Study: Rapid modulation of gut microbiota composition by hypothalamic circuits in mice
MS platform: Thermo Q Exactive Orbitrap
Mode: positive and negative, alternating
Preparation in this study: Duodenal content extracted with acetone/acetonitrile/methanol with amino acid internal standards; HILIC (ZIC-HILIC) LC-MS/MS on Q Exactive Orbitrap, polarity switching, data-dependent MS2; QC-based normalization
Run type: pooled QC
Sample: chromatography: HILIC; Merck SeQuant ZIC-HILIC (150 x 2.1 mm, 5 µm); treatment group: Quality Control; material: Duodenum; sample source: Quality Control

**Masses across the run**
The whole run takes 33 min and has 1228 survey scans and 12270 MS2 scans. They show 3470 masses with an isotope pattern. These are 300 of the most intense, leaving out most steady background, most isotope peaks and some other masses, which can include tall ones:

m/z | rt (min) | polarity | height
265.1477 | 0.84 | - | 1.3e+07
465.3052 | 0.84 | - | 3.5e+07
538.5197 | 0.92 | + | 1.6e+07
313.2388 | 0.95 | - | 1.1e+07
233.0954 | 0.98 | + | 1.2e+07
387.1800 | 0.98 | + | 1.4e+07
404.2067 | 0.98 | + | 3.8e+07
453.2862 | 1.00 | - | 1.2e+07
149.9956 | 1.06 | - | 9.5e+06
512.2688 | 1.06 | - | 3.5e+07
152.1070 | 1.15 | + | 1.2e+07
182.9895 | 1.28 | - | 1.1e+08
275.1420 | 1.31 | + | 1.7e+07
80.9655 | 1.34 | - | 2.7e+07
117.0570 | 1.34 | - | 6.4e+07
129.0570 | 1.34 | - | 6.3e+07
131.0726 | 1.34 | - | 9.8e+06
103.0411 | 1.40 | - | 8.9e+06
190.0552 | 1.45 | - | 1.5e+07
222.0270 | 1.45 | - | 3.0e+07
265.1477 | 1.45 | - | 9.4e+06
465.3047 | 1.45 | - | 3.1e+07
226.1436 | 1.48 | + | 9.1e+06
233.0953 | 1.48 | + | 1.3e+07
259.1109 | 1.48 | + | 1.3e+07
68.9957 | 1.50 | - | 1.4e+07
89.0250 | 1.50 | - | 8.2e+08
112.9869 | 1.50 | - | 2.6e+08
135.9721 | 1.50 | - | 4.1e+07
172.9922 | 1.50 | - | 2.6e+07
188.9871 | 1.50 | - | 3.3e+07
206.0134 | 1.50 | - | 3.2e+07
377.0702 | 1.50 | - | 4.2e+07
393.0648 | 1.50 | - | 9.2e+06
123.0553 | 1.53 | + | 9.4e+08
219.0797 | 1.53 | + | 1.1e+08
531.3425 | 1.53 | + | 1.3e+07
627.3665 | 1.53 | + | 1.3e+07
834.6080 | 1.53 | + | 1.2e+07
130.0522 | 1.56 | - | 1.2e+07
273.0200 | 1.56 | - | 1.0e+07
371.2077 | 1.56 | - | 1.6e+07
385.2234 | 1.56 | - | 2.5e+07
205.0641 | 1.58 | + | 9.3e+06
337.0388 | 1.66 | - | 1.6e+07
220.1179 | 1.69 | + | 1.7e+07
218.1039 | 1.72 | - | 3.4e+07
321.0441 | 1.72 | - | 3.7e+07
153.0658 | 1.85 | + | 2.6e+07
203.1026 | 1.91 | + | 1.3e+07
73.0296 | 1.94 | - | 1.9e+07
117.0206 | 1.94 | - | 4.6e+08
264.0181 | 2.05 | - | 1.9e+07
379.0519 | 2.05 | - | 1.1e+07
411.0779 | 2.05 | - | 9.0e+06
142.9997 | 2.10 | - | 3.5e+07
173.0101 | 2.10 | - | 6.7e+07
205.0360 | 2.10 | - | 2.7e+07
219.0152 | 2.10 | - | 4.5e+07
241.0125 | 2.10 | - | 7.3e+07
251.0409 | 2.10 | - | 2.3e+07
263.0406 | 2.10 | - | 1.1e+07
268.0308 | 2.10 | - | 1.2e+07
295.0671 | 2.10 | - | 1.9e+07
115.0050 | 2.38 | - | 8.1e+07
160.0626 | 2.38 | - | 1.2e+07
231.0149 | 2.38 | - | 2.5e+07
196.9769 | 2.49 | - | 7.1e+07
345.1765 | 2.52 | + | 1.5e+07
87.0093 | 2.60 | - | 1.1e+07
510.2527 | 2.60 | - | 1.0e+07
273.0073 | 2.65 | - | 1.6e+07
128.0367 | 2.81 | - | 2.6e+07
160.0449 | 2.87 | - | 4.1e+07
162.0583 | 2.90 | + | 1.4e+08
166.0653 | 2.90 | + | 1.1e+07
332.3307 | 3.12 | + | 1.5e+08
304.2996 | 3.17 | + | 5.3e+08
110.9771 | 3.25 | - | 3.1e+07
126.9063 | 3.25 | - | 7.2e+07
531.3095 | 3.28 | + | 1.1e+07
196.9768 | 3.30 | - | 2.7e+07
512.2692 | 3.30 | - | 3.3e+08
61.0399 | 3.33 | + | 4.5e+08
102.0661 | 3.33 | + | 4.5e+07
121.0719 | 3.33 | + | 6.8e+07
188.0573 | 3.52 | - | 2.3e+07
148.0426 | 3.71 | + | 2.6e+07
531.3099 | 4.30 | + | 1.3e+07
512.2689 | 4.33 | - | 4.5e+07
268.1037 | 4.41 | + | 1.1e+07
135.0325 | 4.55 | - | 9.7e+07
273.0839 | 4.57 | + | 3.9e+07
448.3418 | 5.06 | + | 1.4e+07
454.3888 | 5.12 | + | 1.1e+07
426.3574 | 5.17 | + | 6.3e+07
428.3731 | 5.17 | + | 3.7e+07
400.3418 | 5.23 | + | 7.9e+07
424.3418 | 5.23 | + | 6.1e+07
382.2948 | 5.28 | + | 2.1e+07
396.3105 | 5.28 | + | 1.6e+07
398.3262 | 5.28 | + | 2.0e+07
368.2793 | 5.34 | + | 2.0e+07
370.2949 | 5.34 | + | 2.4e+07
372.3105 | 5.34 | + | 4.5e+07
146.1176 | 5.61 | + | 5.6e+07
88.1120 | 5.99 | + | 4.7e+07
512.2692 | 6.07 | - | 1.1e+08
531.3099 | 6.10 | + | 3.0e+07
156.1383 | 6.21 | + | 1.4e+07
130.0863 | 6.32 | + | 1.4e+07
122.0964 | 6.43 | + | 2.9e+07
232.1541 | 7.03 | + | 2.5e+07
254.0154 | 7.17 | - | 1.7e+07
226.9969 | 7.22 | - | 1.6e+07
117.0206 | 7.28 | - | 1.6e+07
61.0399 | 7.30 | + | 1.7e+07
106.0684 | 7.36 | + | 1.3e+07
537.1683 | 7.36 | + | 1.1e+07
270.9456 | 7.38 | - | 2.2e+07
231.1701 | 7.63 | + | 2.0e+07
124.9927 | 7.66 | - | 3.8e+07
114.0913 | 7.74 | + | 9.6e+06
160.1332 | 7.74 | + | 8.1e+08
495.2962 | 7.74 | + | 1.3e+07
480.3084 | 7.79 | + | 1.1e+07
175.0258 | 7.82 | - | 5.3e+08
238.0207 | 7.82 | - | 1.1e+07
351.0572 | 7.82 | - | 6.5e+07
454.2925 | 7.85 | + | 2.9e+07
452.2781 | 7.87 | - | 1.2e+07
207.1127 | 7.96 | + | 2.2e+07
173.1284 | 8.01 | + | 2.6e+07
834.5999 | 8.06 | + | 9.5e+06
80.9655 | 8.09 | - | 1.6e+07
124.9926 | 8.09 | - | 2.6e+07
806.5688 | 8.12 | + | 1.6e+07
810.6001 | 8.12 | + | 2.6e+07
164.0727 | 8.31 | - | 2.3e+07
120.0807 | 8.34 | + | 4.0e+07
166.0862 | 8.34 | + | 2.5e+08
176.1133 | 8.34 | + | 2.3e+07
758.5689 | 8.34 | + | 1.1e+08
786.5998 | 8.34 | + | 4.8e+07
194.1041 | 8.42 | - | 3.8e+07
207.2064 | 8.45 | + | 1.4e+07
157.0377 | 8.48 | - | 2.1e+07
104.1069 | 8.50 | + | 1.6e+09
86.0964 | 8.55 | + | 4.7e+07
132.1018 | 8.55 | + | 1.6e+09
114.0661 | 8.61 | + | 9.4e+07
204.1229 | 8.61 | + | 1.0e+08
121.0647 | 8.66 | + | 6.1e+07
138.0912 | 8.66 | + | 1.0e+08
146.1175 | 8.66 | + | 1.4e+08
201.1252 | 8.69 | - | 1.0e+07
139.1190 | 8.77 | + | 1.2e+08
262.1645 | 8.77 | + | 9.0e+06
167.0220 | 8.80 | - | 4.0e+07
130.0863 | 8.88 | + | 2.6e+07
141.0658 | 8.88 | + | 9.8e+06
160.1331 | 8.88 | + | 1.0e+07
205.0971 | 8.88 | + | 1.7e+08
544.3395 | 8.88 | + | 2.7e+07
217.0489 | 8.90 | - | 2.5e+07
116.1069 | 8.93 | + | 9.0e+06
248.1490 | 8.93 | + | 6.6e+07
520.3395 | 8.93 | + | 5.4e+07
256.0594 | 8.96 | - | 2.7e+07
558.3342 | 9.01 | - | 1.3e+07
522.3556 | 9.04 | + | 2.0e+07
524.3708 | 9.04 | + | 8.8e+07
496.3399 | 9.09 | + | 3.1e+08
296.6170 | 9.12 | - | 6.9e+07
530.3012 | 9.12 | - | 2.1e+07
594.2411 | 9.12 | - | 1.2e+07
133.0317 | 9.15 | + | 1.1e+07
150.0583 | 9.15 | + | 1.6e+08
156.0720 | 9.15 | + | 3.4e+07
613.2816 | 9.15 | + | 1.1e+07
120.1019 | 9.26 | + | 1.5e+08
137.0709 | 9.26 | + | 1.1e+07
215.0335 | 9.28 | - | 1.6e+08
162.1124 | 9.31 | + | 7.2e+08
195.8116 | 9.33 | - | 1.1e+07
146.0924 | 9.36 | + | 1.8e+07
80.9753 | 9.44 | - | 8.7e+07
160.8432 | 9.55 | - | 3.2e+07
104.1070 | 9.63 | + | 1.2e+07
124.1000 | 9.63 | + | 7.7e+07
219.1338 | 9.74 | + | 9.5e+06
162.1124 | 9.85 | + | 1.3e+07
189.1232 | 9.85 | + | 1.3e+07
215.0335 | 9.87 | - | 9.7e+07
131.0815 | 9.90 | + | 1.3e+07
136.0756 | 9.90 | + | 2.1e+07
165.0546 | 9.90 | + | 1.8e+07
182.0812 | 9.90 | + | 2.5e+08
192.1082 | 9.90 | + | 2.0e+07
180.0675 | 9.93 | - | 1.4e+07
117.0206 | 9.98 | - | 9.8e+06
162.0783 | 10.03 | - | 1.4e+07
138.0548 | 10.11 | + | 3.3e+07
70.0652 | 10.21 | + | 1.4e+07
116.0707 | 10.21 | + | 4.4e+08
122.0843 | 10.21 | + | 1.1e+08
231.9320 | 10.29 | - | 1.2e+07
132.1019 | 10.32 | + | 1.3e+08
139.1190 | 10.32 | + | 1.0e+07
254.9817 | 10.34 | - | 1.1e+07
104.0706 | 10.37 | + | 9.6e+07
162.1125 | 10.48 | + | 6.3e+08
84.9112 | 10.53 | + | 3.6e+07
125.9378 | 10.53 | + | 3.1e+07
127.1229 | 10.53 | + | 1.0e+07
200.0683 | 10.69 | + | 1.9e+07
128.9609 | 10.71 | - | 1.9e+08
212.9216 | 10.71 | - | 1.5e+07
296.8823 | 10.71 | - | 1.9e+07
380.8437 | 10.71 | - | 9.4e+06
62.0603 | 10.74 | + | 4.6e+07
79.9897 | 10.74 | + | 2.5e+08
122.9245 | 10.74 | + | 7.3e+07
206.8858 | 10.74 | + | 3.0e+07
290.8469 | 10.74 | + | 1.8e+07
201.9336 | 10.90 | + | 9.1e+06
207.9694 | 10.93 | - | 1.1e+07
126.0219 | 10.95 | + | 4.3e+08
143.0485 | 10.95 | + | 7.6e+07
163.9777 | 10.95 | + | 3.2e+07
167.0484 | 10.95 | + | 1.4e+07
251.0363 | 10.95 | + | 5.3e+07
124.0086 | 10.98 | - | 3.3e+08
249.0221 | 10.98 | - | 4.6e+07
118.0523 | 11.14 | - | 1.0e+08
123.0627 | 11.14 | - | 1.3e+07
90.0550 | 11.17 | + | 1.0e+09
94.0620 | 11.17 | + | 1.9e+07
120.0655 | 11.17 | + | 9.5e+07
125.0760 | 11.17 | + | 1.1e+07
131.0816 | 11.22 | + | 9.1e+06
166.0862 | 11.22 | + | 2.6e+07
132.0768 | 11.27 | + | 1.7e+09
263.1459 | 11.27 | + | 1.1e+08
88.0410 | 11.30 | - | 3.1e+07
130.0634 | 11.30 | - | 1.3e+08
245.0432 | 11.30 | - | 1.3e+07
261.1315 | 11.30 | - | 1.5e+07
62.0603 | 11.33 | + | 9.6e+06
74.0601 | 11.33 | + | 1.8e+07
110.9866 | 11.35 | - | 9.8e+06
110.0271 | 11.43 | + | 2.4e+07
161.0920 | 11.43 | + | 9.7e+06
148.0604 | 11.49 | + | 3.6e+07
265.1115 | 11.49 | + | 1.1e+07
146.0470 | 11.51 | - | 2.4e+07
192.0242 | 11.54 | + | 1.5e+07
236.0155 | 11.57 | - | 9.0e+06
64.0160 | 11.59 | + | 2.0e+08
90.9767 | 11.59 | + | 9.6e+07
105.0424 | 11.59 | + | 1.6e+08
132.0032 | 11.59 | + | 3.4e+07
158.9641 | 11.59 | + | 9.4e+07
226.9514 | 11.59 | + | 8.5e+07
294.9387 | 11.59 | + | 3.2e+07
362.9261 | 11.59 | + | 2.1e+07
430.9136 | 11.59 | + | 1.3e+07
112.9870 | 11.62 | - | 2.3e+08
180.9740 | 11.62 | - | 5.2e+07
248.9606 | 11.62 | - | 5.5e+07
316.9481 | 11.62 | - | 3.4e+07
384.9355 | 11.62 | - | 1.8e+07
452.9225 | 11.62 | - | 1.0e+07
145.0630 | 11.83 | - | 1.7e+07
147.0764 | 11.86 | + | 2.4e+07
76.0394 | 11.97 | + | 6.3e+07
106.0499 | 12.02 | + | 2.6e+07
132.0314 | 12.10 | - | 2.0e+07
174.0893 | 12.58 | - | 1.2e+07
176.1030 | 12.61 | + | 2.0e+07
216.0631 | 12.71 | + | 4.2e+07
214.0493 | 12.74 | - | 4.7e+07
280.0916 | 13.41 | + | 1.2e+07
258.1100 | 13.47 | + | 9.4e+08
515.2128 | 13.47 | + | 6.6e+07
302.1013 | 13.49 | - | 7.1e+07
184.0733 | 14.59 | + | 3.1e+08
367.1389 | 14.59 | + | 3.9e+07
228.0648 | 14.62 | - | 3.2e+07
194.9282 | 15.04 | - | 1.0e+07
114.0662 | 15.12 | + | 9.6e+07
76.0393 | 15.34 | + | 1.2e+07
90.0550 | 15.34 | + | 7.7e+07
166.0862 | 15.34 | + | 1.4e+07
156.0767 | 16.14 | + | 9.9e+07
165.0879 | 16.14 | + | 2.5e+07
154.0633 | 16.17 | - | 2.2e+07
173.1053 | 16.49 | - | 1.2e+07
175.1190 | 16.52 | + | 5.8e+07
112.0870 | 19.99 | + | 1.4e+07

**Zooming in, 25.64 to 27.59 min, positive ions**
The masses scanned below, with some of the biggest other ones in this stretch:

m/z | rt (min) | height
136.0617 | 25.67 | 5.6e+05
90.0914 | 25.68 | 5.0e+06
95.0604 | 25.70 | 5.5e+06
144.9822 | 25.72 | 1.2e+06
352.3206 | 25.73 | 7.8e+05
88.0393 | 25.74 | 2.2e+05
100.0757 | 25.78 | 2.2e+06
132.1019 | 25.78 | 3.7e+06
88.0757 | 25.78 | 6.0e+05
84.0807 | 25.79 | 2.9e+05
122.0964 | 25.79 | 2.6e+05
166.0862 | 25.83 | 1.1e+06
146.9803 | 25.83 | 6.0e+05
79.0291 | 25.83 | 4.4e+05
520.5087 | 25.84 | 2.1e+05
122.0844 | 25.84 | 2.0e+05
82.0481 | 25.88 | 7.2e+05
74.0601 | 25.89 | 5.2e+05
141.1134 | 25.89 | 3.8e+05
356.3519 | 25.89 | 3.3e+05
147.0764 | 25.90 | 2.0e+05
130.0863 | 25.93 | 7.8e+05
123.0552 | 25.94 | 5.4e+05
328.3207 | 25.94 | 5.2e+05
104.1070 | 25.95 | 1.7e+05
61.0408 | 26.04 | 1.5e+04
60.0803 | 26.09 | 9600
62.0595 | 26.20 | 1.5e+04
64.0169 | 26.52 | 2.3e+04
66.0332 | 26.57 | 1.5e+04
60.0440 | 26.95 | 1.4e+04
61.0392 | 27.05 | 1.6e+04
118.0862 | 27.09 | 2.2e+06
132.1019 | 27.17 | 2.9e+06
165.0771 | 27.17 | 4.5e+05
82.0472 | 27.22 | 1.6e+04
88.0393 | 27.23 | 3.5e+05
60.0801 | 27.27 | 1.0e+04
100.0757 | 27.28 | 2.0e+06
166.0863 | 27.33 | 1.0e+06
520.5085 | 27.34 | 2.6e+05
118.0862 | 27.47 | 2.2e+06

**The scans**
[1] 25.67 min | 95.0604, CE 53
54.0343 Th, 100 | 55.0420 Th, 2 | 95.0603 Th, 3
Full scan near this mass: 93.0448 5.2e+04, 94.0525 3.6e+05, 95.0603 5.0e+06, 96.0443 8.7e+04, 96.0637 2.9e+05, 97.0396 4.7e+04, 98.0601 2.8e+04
Ion formula C5H7N2+; adduct and structure open.
Peak assignments:
54.0343 = C3H4N+
95.0603 = precursor

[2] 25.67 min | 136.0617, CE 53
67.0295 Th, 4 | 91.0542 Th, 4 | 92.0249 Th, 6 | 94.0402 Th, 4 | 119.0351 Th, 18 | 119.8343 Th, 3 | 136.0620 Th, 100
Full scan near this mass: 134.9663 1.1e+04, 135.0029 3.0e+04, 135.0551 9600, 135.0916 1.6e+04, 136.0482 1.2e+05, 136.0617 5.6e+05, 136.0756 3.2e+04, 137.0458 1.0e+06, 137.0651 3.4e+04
Ion formula C5H6N5+; adduct and structure open. Likely class: Imidazopyrimidines.
Peak assignments:
67.0295 = C3H3N2+
92.0249 = C4H2N3+
94.0402 = C4H4N3+
119.0351 = C5H3N4+
136.0620 = precursor

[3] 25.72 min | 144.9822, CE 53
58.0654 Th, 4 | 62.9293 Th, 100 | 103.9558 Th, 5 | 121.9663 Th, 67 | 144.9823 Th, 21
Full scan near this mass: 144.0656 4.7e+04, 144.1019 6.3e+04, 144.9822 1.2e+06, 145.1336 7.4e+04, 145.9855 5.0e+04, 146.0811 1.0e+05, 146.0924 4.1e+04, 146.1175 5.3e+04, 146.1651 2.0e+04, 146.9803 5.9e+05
Reads as inorganic or metal-containing ion.

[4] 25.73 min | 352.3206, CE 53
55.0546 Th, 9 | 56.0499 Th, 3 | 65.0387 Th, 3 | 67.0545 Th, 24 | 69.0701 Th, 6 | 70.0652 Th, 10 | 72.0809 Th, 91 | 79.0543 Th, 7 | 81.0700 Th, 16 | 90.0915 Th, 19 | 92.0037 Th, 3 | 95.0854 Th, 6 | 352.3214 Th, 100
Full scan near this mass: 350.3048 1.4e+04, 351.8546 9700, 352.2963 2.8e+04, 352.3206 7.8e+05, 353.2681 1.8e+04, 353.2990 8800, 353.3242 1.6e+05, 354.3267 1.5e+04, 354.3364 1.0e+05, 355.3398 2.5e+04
[M+H]+ of C22H41NO2; a weak lead is 2-(dimethylamino)ethyl (9Z,12Z)-octadeca-9,12-dienoate, CCCCCC=CCC=CCCCCCCCC(=O)OCCN(C)C or something close to it. Likely class: Fatty Acyls.
Peak assignments:
55.0546 = C4H7+
67.0545 = C5H7+
69.0701 = C5H9+
70.0652 = C4H8N+
72.0809 = C4H10N+
79.0543 = C6H7+
81.0700 = C6H9+
90.0915 = C4H12NO+
95.0854 = C7H11+
352.3214 = precursor

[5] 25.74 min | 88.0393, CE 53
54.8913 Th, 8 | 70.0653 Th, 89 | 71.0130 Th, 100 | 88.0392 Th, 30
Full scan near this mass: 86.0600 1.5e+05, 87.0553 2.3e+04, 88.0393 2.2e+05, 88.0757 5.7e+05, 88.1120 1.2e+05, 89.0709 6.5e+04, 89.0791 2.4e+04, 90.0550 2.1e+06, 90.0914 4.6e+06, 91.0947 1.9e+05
Ion formula C3H6NO2+; adduct and structure open.
Peak assignments:
71.0130 = C3H3O2+
88.0392 = precursor

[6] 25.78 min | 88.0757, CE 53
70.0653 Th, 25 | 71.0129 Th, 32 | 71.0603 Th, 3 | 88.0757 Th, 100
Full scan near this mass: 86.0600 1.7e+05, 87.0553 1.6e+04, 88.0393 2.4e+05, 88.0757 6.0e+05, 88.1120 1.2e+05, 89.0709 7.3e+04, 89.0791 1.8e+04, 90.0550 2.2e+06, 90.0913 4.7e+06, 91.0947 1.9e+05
Ion formula C4H10NO+; adduct and structure open. This scan alone may not settle the call.

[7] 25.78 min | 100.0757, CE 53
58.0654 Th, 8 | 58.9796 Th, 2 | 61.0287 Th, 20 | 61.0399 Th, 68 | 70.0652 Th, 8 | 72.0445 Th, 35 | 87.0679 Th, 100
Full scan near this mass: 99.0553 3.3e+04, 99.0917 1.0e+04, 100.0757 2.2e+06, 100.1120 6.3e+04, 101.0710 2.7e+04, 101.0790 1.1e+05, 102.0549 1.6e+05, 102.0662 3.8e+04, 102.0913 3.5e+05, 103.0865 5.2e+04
Ion formula C5H10NO+; adduct and structure open.
Peak assignments:
58.0654 = C3H8N+
70.0652 = C4H8N+
72.0445 = C3H6NO+

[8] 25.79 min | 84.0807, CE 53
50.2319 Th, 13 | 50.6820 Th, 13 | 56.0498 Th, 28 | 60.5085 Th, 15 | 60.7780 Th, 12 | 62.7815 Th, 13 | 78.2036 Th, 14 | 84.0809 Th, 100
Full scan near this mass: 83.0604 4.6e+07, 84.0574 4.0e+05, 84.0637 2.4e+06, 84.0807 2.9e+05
Ion formula C5H10N+; adduct and structure open. This scan alone may not settle the call. The spectrum may be mixed.

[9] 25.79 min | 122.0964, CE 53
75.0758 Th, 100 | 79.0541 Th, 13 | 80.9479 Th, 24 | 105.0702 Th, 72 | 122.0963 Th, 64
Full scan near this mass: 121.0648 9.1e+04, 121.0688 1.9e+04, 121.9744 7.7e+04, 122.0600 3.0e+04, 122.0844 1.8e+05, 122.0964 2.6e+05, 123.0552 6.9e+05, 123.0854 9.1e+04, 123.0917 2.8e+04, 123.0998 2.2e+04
Ion formula C8H12N+; adduct and structure open. The spectrum may be mixed.

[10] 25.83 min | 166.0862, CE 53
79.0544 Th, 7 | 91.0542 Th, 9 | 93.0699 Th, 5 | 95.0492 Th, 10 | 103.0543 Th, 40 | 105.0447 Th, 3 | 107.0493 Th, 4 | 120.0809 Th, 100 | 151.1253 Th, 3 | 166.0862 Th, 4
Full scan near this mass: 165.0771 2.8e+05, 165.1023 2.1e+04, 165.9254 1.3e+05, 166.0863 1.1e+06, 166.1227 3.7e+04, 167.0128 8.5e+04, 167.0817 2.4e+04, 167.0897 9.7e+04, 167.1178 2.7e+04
Neutral formula C9H11NO2 ([M+H]+); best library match Phenylalanine, SMILES NC(Cc1ccccc1)C(=O)O. Stereochemistry is not determined. Belongs to Organic acids and derivatives > Carboxylic acids and derivatives.
Peak assignments:
79.0544 = C6H7+ from *c1ccccc1
91.0542 = C7H7+ benzyl/tropylium
93.0699 = C7H9+ from *Cc1ccccc1
95.0492 = C6H7O+
103.0543 = C8H7+
107.0493 = C7H7O+
120.0809 = C8H10N+ phenylalanine immonium
166.0862 = precursor

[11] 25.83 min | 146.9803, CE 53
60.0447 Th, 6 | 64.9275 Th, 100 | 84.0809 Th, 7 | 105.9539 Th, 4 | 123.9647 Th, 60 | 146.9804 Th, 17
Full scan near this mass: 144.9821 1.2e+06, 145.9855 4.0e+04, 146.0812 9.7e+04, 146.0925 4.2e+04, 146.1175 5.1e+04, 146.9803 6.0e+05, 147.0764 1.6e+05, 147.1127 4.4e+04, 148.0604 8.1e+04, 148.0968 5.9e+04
Reads as inorganic or metal-containing ion.

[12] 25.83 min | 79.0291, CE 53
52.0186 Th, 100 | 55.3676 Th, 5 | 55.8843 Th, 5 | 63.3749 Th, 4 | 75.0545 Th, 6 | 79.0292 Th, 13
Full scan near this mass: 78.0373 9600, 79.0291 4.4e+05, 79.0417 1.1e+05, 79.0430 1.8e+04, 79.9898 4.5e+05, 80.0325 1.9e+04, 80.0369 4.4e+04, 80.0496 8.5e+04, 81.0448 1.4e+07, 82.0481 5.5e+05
Ion formula C4H3N2+; adduct and structure open. This scan alone may not settle the call.
Peak assignments:
52.0186 = C3H2N+
79.0292 = precursor

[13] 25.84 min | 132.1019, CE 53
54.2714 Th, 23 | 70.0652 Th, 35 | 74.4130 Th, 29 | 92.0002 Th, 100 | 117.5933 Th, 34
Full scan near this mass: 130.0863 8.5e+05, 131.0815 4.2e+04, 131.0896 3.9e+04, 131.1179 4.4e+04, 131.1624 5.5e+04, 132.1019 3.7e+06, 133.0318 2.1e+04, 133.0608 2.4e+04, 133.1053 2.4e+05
Ion formula C6H14NO2+; adduct and structure open. This scan alone may not settle the call. Some main peaks are unassigned, so the spectrum may be mixed.

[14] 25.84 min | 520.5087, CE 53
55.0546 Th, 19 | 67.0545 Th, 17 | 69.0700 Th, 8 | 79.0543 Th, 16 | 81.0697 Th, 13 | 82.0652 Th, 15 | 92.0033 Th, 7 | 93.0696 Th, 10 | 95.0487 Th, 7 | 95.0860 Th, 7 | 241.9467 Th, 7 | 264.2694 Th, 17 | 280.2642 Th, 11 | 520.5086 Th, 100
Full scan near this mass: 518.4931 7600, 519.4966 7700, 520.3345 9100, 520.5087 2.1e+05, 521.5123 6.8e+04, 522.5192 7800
Level 3: Cer 18:1;O2/16:0 | C34H67NO3 | [M+H-H2O]+. Double-bond positions are not determined.
Peak assignments:
55.0546 = C4H7+
67.0545 = C5H7+
69.0700 = C5H9+
79.0543 = C6H7+
81.0697 = C6H9+
82.0652 = C5H8N+
93.0696 = C7H9+
95.0487 = C6H7O+
95.0860 = C7H11+
264.2694 = C18H34N+
280.2642 = C18H34NO+
520.5086 = precursor

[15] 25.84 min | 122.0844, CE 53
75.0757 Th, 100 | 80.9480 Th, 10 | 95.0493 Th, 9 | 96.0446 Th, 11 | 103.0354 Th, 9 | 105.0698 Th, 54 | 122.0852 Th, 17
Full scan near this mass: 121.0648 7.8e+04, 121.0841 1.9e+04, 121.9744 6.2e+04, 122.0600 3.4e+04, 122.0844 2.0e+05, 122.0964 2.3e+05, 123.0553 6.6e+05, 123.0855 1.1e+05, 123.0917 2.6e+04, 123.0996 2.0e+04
No formula scored well. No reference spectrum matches. The spectrum may be mixed.

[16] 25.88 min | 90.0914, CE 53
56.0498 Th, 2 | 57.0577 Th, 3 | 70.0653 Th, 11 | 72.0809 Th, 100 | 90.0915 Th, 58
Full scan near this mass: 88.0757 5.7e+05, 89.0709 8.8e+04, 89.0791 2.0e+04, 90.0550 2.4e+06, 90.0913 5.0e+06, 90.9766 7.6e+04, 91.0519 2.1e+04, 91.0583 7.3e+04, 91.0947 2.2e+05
Likely Dimethylethanolamine, CN(C)CCO (C4H11NO, [M+H]+). Likely class: Organonitrogen compounds.
Peak assignments:
72.0809 = C4H10N+
90.0915 = precursor
Chance of each structure for C4H11NO [M+H]+:
Dimethylethanolamine, CN(C)CCO, p=0.77
none of these, p=0.23

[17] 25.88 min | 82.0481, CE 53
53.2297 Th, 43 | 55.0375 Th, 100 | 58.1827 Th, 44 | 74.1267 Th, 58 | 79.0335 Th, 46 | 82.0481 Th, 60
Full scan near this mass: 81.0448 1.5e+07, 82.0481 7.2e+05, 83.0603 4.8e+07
Ion formula C4H5N2+; adduct and structure open. The selected precursor is its M+1 isotope peak.

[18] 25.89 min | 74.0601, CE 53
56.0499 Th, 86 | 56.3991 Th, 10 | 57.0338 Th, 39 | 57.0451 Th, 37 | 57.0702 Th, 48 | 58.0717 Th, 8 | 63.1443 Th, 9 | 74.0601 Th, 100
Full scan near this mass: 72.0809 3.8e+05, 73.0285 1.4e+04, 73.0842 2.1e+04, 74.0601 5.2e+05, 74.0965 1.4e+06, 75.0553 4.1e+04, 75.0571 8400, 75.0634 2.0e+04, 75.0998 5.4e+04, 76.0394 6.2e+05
C3H8NO+; most likely C3H7NO as [M+H]+. No structure assigned. This scan alone may not settle the call. The spectrum may be mixed.
Peak assignments:
56.0499 = C3H6N+
57.0338 = C3H5O+
74.0601 = precursor
Chance of each structure for C3H7NO [M+H]+:
Propanamide, CCC(N)=O, p=0.15
Aminoacetone, CC(=O)CN, p=0.13
3-Aminopropanal, NCCC=O, p=0.04
3-methylaziridin-2-ol, CC1NC1O, p=0.03
none of these, p=0.65

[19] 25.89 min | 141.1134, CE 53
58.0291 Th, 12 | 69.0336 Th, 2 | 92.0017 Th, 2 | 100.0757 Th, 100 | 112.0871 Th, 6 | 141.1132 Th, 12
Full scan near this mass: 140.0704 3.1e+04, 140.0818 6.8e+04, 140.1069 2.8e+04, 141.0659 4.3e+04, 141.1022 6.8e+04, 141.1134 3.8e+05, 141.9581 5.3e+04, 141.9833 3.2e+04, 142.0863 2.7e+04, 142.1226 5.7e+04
Ion formula probably C6H13N4+. This scan alone may not settle the call.

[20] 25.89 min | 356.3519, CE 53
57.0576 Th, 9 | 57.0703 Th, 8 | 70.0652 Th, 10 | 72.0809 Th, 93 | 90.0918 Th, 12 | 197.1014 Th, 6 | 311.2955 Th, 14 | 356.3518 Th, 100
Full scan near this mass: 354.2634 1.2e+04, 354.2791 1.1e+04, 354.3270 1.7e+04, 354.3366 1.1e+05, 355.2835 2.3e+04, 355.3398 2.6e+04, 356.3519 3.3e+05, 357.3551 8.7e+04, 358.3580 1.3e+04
C22H46NO2+; most likely C22H45NO2 as [M+H]+. No structure assigned. Likely class: Fatty Acyls.
Peak assignments:
57.0703 = C4H9+
70.0652 = C4H8N+
72.0809 = C4H10N+
90.0918 = C4H12NO+
311.2955 = C20H39O2+
356.3518 = precursor
Chance of each structure for C22H45NO2 [M+H]+:
2-(dimethylamino)ethyl octadecanoate, CCCCCCCCCCCCCCCCCC(=O)OCCN(C)C, p=0.28
1-(dimethylamino)ethyl octadecanoate, CCCCCCCCCCCCCCCCCC(=O)OC(C)N(C)C, p=0.04
none of these, p=0.68

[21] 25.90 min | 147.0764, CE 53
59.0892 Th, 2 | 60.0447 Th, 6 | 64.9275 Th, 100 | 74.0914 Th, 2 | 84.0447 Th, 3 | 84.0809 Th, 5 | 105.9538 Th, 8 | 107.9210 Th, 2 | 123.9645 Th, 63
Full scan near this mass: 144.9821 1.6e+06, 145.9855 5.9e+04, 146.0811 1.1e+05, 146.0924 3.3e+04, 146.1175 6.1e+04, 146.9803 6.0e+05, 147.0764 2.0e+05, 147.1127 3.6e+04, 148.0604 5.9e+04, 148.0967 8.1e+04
C5H11N2O3+; most likely C5H10N2O3 as [M+H]+. No structure assigned. Some main peaks are unassigned, so the spectrum may be mixed. The spectrum may be mixed.

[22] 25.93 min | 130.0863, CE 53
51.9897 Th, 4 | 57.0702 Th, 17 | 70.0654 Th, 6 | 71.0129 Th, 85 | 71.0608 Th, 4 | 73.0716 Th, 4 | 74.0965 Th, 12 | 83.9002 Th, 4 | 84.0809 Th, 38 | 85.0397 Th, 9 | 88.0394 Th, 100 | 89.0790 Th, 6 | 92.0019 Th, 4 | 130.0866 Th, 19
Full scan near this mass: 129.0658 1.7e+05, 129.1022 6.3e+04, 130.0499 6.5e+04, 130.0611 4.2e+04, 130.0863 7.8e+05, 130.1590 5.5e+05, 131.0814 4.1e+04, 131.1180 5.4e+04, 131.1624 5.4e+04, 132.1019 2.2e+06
C6H12NO2+; most likely C6H11NO2 as [M+H]+. No structure assigned.
Peak assignments:
57.0702 = C4H9+
70.0654 = C4H8N+
71.0129 = C3H3O2+
74.0965 = C4H12N+
84.0809 = C5H10N+
88.0394 = C3H6NO2+
130.0866 = precursor
Chance of each structure for C6H11NO2 [M+H]+:
CC(C)NC(=O)C=CO (in silico), p=0.09
3-propoxyprop-2-enamide, CCCOC=CC(N)=O, p=0.03
3-hydroxy-N-propylprop-2-enamide, CCCNC(=O)C=CO, p=0.03
none of these, p=0.85

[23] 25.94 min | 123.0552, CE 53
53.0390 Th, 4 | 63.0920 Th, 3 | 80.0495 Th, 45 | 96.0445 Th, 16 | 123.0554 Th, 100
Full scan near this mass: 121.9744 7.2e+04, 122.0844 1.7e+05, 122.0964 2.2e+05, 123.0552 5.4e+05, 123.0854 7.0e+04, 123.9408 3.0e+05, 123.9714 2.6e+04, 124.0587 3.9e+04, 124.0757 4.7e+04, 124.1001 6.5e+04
[M+H]+ of C6H6N2O; a weak lead is Nicotinamide, NC(=O)c1cccnc1 or something close to it.
Peak assignments:
53.0390 = C4H5+
80.0495 = C5H6N+
96.0445 = C5H6NO+
123.0554 = precursor
Chance of each structure for C6H6N2O [M+H]+:
Nicotinamide, NC(=O)c1cccnc1, p=0.47
Isonicotinamide, NC(=O)c1ccncc1, p=0.15
none of these, p=0.38

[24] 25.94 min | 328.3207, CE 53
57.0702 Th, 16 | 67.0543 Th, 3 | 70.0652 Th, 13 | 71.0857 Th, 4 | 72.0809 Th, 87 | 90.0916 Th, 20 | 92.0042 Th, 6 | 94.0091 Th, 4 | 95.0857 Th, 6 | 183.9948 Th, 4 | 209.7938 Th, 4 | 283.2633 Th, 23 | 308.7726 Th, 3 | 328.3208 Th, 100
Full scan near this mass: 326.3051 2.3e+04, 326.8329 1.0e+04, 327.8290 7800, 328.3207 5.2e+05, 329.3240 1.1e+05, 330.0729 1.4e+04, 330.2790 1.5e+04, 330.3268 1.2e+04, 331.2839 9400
C20H42NO2+; most likely C20H41NO2 as [M+H]+. No structure assigned. Likely class: Fatty Acyls.
Peak assignments:
57.0702 = C4H9+
70.0652 = C4H8N+
71.0857 = C5H11+
72.0809 = C4H10N+
90.0916 = C4H12NO+
95.0857 = C7H11+
283.2633 = C18H35O2+
328.3208 = precursor
Chance of each structure for C20H41NO2 [M+H]+:
2-(dimethylamino)ethyl hexadecanoate, CCCCCCCCCCCCCCCC(=O)OCCN(C)C, p=0.16
1-(dimethylamino)ethyl hexadecanoate, CCCCCCCCCCCCCCCC(=O)OC(C)N(C)C, p=0.09
none of these, p=0.75

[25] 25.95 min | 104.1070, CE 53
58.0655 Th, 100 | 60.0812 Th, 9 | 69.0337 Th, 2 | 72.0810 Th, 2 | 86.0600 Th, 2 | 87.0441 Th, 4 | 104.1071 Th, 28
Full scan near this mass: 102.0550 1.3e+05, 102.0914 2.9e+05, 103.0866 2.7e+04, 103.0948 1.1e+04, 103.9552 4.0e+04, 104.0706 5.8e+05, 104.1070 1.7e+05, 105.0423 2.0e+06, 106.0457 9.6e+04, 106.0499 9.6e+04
Ion formula C5H14NO+; adduct and structure open. Likely class: Organonitrogen compounds.
Peak assignments:
58.0655 = C3H8N+
60.0812 = C3H10N+
104.1071 = precursor

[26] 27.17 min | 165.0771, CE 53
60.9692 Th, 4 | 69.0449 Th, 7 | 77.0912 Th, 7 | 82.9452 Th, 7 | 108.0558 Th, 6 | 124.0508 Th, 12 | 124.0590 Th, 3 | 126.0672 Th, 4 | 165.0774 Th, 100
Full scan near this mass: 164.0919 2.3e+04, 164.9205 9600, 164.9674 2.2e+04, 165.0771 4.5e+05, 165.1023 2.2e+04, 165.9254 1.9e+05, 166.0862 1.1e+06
Ion formula C7H9N4O+; adduct and structure open.
Peak assignments:
69.0449 = C3H5N2+
108.0558 = C5H6N3+
124.0508 = C5H6N3O+
126.0672 = C5H8N3O+
165.0774 = precursor

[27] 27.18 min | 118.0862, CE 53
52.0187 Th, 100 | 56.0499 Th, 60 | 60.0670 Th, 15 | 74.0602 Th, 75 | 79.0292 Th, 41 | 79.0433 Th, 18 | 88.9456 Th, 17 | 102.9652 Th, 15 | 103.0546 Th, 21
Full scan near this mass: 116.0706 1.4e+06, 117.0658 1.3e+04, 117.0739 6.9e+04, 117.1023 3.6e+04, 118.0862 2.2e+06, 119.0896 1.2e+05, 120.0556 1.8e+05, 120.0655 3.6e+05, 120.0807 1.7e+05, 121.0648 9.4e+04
Ion formula C5H12NO2+; adduct and structure open.
Peak assignments:
52.0187 = C3H2N+
56.0499 = C3H6N+
74.0602 = C3H8NO+

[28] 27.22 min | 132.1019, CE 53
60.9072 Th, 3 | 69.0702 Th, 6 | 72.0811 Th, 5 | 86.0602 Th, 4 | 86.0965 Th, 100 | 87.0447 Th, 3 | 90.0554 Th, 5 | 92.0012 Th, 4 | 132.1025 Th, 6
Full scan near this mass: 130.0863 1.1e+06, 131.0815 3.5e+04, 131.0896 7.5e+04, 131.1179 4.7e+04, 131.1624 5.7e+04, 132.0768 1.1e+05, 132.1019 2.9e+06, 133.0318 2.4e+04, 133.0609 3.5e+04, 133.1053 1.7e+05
C6H14NO2+; most likely C6H13NO2 as [M+H]+. No structure assigned. Likely class: Carboxylic acids and derivatives.
Peak assignments:
69.0702 = C5H9+
72.0811 = C4H10N+
86.0965 = C5H12N+
90.0554 = C3H8NO2+
132.1025 = precursor
Chance of each structure for C6H13NO2 [M+H]+:
2-(propylamino)propanoic acid, CCCNC(C)C(=O)O, p=0.10
Leucine, CC(C)CC(N)C(=O)O, p=0.09
none of these, p=0.81

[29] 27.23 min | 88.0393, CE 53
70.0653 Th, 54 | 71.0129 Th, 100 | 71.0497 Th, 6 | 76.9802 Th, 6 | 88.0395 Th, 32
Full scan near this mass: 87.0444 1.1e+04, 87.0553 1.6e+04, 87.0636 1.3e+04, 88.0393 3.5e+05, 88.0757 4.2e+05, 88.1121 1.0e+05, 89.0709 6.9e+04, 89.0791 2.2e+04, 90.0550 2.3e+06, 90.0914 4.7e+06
Ion formula C3H6NO2+; adduct and structure open.
Peak assignments:
71.0129 = C3H3O2+
88.0395 = precursor

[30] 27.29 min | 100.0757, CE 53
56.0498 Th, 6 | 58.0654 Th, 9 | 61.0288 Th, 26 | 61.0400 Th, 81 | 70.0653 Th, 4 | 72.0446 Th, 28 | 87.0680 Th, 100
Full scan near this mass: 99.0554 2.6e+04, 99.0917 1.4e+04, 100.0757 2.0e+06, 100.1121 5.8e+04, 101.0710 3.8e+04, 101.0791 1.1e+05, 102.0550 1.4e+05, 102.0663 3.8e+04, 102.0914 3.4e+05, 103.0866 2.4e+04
Ion formula C5H10NO+; adduct and structure open.
Peak assignments:
56.0498 = C3H6N+
58.0654 = C3H8N+
70.0653 = C4H8N+
72.0446 = C3H6NO+

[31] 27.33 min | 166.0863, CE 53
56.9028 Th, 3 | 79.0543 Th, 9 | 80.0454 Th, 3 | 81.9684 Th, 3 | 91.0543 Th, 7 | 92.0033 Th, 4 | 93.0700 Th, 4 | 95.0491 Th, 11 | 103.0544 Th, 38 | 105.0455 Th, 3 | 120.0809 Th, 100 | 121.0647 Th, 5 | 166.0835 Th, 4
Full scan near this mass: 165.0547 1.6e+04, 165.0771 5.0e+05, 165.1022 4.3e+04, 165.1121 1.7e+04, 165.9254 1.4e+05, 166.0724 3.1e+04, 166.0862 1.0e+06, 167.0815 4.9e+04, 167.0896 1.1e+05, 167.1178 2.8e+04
[M+H]+ of Phenylalanine (C9H11NO2); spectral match. NC(Cc1ccccc1)C(=O)O Regioisomers cannot be ruled out by MS2. (Organic acids and derivatives / Carboxylic acids and derivatives).
Peak assignments:
79.0543 = C6H7+ from *c1ccccc1
91.0543 = C7H7+ benzyl/tropylium
93.0700 = C7H9+ from *Cc1ccccc1
95.0491 = C6H7O+
103.0544 = C8H7+
120.0809 = C8H10N+ phenylalanine immonium

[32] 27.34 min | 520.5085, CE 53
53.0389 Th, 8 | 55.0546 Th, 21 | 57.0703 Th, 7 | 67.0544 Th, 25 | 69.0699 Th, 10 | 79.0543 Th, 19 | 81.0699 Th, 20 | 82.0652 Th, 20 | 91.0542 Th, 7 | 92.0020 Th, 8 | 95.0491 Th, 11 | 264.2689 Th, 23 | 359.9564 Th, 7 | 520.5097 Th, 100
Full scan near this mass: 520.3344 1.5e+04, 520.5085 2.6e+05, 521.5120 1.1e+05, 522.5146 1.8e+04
The fragments point to ceramide: Cer 18:1;O2/16:0, C34H67NO3, [M+H-H2O]+.
Peak assignments:
53.0389 = C4H5+
55.0546 = C4H7+
57.0703 = C4H9+
67.0544 = C5H7+
69.0699 = C5H9+
79.0543 = C6H7+
81.0699 = C6H9+
82.0652 = C5H8N+
91.0542 = C7H7+
95.0491 = C6H7O+
264.2689 = C18H34N+
520.5097 = precursor

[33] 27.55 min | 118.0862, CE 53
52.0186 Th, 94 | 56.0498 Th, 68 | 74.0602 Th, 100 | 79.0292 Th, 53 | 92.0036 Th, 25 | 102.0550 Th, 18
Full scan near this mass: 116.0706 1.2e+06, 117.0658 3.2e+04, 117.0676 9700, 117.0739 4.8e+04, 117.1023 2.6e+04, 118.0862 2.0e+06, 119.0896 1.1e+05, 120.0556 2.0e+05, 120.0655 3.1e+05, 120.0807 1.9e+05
Ion formula C5H12NO2+; adduct and structure open.
Peak assignments:
52.0186 = C3H2N+
56.0498 = C3H6N+
74.0602 = C3H8NO+
102.0550 = C4H8NO2+

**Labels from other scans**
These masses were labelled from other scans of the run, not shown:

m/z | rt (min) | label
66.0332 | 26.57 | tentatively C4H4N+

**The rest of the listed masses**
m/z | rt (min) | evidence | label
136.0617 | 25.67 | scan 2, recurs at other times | C5H6N5+ (perhaps background, or a peak's tail)
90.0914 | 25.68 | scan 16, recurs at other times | likely Dimethylethanolamine, C4H11NO [M+H]+ (perhaps background, or a peak's tail)
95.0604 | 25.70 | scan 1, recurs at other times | C5H7N2+ (perhaps background, or a peak's tail)
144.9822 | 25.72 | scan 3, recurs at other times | probably an inorganic or metal-containing ion (perhaps background, or a peak's tail)
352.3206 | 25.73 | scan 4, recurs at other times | tentatively 2-(dimethylamino)ethyl (9Z,12Z)-octadeca-9,12-dienoate or an isomer, C22H41NO2 [M+H]+ (perhaps background, or a peak's tail)
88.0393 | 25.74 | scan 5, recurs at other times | C3H6NO2+ (perhaps background, or a peak's tail)
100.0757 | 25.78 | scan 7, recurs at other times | C5H10NO+ (perhaps background, or a peak's tail)
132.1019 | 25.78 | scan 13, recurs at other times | probably C6H14NO2+ (the spectrum may be mixed) (perhaps background, or a peak's tail)
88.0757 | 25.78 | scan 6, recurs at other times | probably C4H10NO+ (perhaps background, or a peak's tail)
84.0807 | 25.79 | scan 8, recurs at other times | probably C5H10N+ (the spectrum may be mixed) (perhaps background, or a peak's tail)
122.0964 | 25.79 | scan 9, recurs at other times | probably C8H12N+ (the spectrum may be mixed) (perhaps background, or a peak's tail)
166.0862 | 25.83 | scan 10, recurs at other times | putatively Phenylalanine, C9H11NO2 [M+H]+ (perhaps background, or a peak's tail)
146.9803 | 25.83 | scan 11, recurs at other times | probably an inorganic or metal-containing ion (perhaps background, or a peak's tail)
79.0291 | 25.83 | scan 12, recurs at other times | probably C4H3N2+ (perhaps background, or a peak's tail)
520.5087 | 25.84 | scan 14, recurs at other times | Cer 18:1;O2/16:0, C34H67NO3 [M+H-H2O]+ (perhaps background, or a peak's tail)
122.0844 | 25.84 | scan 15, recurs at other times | unlabelled (perhaps background, or a peak's tail)
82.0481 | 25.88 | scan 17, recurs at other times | perhaps an isotope peak of C4H5N2+ (perhaps background, or a peak's tail)
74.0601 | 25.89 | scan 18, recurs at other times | probably C3H7NO [M+H]+ (the spectrum may be mixed) (perhaps background, or a peak's tail)
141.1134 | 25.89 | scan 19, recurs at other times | tentatively C6H13N4+ (perhaps background, or a peak's tail)
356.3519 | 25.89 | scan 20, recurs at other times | probably C22H45NO2 [M+H]+ (perhaps background, or a peak's tail)
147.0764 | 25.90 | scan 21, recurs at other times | probably C5H10N2O3 [M+H]+ (the spectrum may be mixed) (perhaps background, or a peak's tail)
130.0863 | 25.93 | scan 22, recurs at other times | probably C6H11NO2 [M+H]+ (perhaps background, or a peak's tail)
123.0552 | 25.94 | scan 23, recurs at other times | tentatively Nicotinamide or an isomer, C6H6N2O [M+H]+ (perhaps background, or a peak's tail)
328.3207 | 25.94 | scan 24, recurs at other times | probably C20H41NO2 [M+H]+ (perhaps background, or a peak's tail)
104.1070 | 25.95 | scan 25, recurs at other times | C5H14NO+ (perhaps background, or a peak's tail)
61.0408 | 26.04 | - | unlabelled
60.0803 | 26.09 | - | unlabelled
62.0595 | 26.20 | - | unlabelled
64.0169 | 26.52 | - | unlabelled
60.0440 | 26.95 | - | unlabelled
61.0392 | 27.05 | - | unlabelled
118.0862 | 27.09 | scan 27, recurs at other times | C5H12NO2+ (perhaps background, or a peak's tail)
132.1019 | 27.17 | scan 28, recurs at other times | probably C6H13NO2 [M+H]+ (perhaps background, or a peak's tail)
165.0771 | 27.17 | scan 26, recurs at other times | C7H9N4O+ (perhaps background, or a peak's tail)
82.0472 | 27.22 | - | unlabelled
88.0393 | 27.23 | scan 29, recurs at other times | C3H6NO2+ (perhaps background, or a peak's tail)
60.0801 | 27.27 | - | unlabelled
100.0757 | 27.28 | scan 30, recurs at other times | C5H10NO+ (perhaps background, or a peak's tail)
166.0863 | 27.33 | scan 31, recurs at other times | putatively Phenylalanine, C9H11NO2 [M+H]+ (perhaps background, or a peak's tail)
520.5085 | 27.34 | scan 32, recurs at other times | Cer 18:1;O2/16:0, C34H67NO3 [M+H-H2O]+ (perhaps background, or a peak's tail)
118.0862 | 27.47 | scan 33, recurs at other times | C5H12NO2+ (perhaps background, or a peak's tail)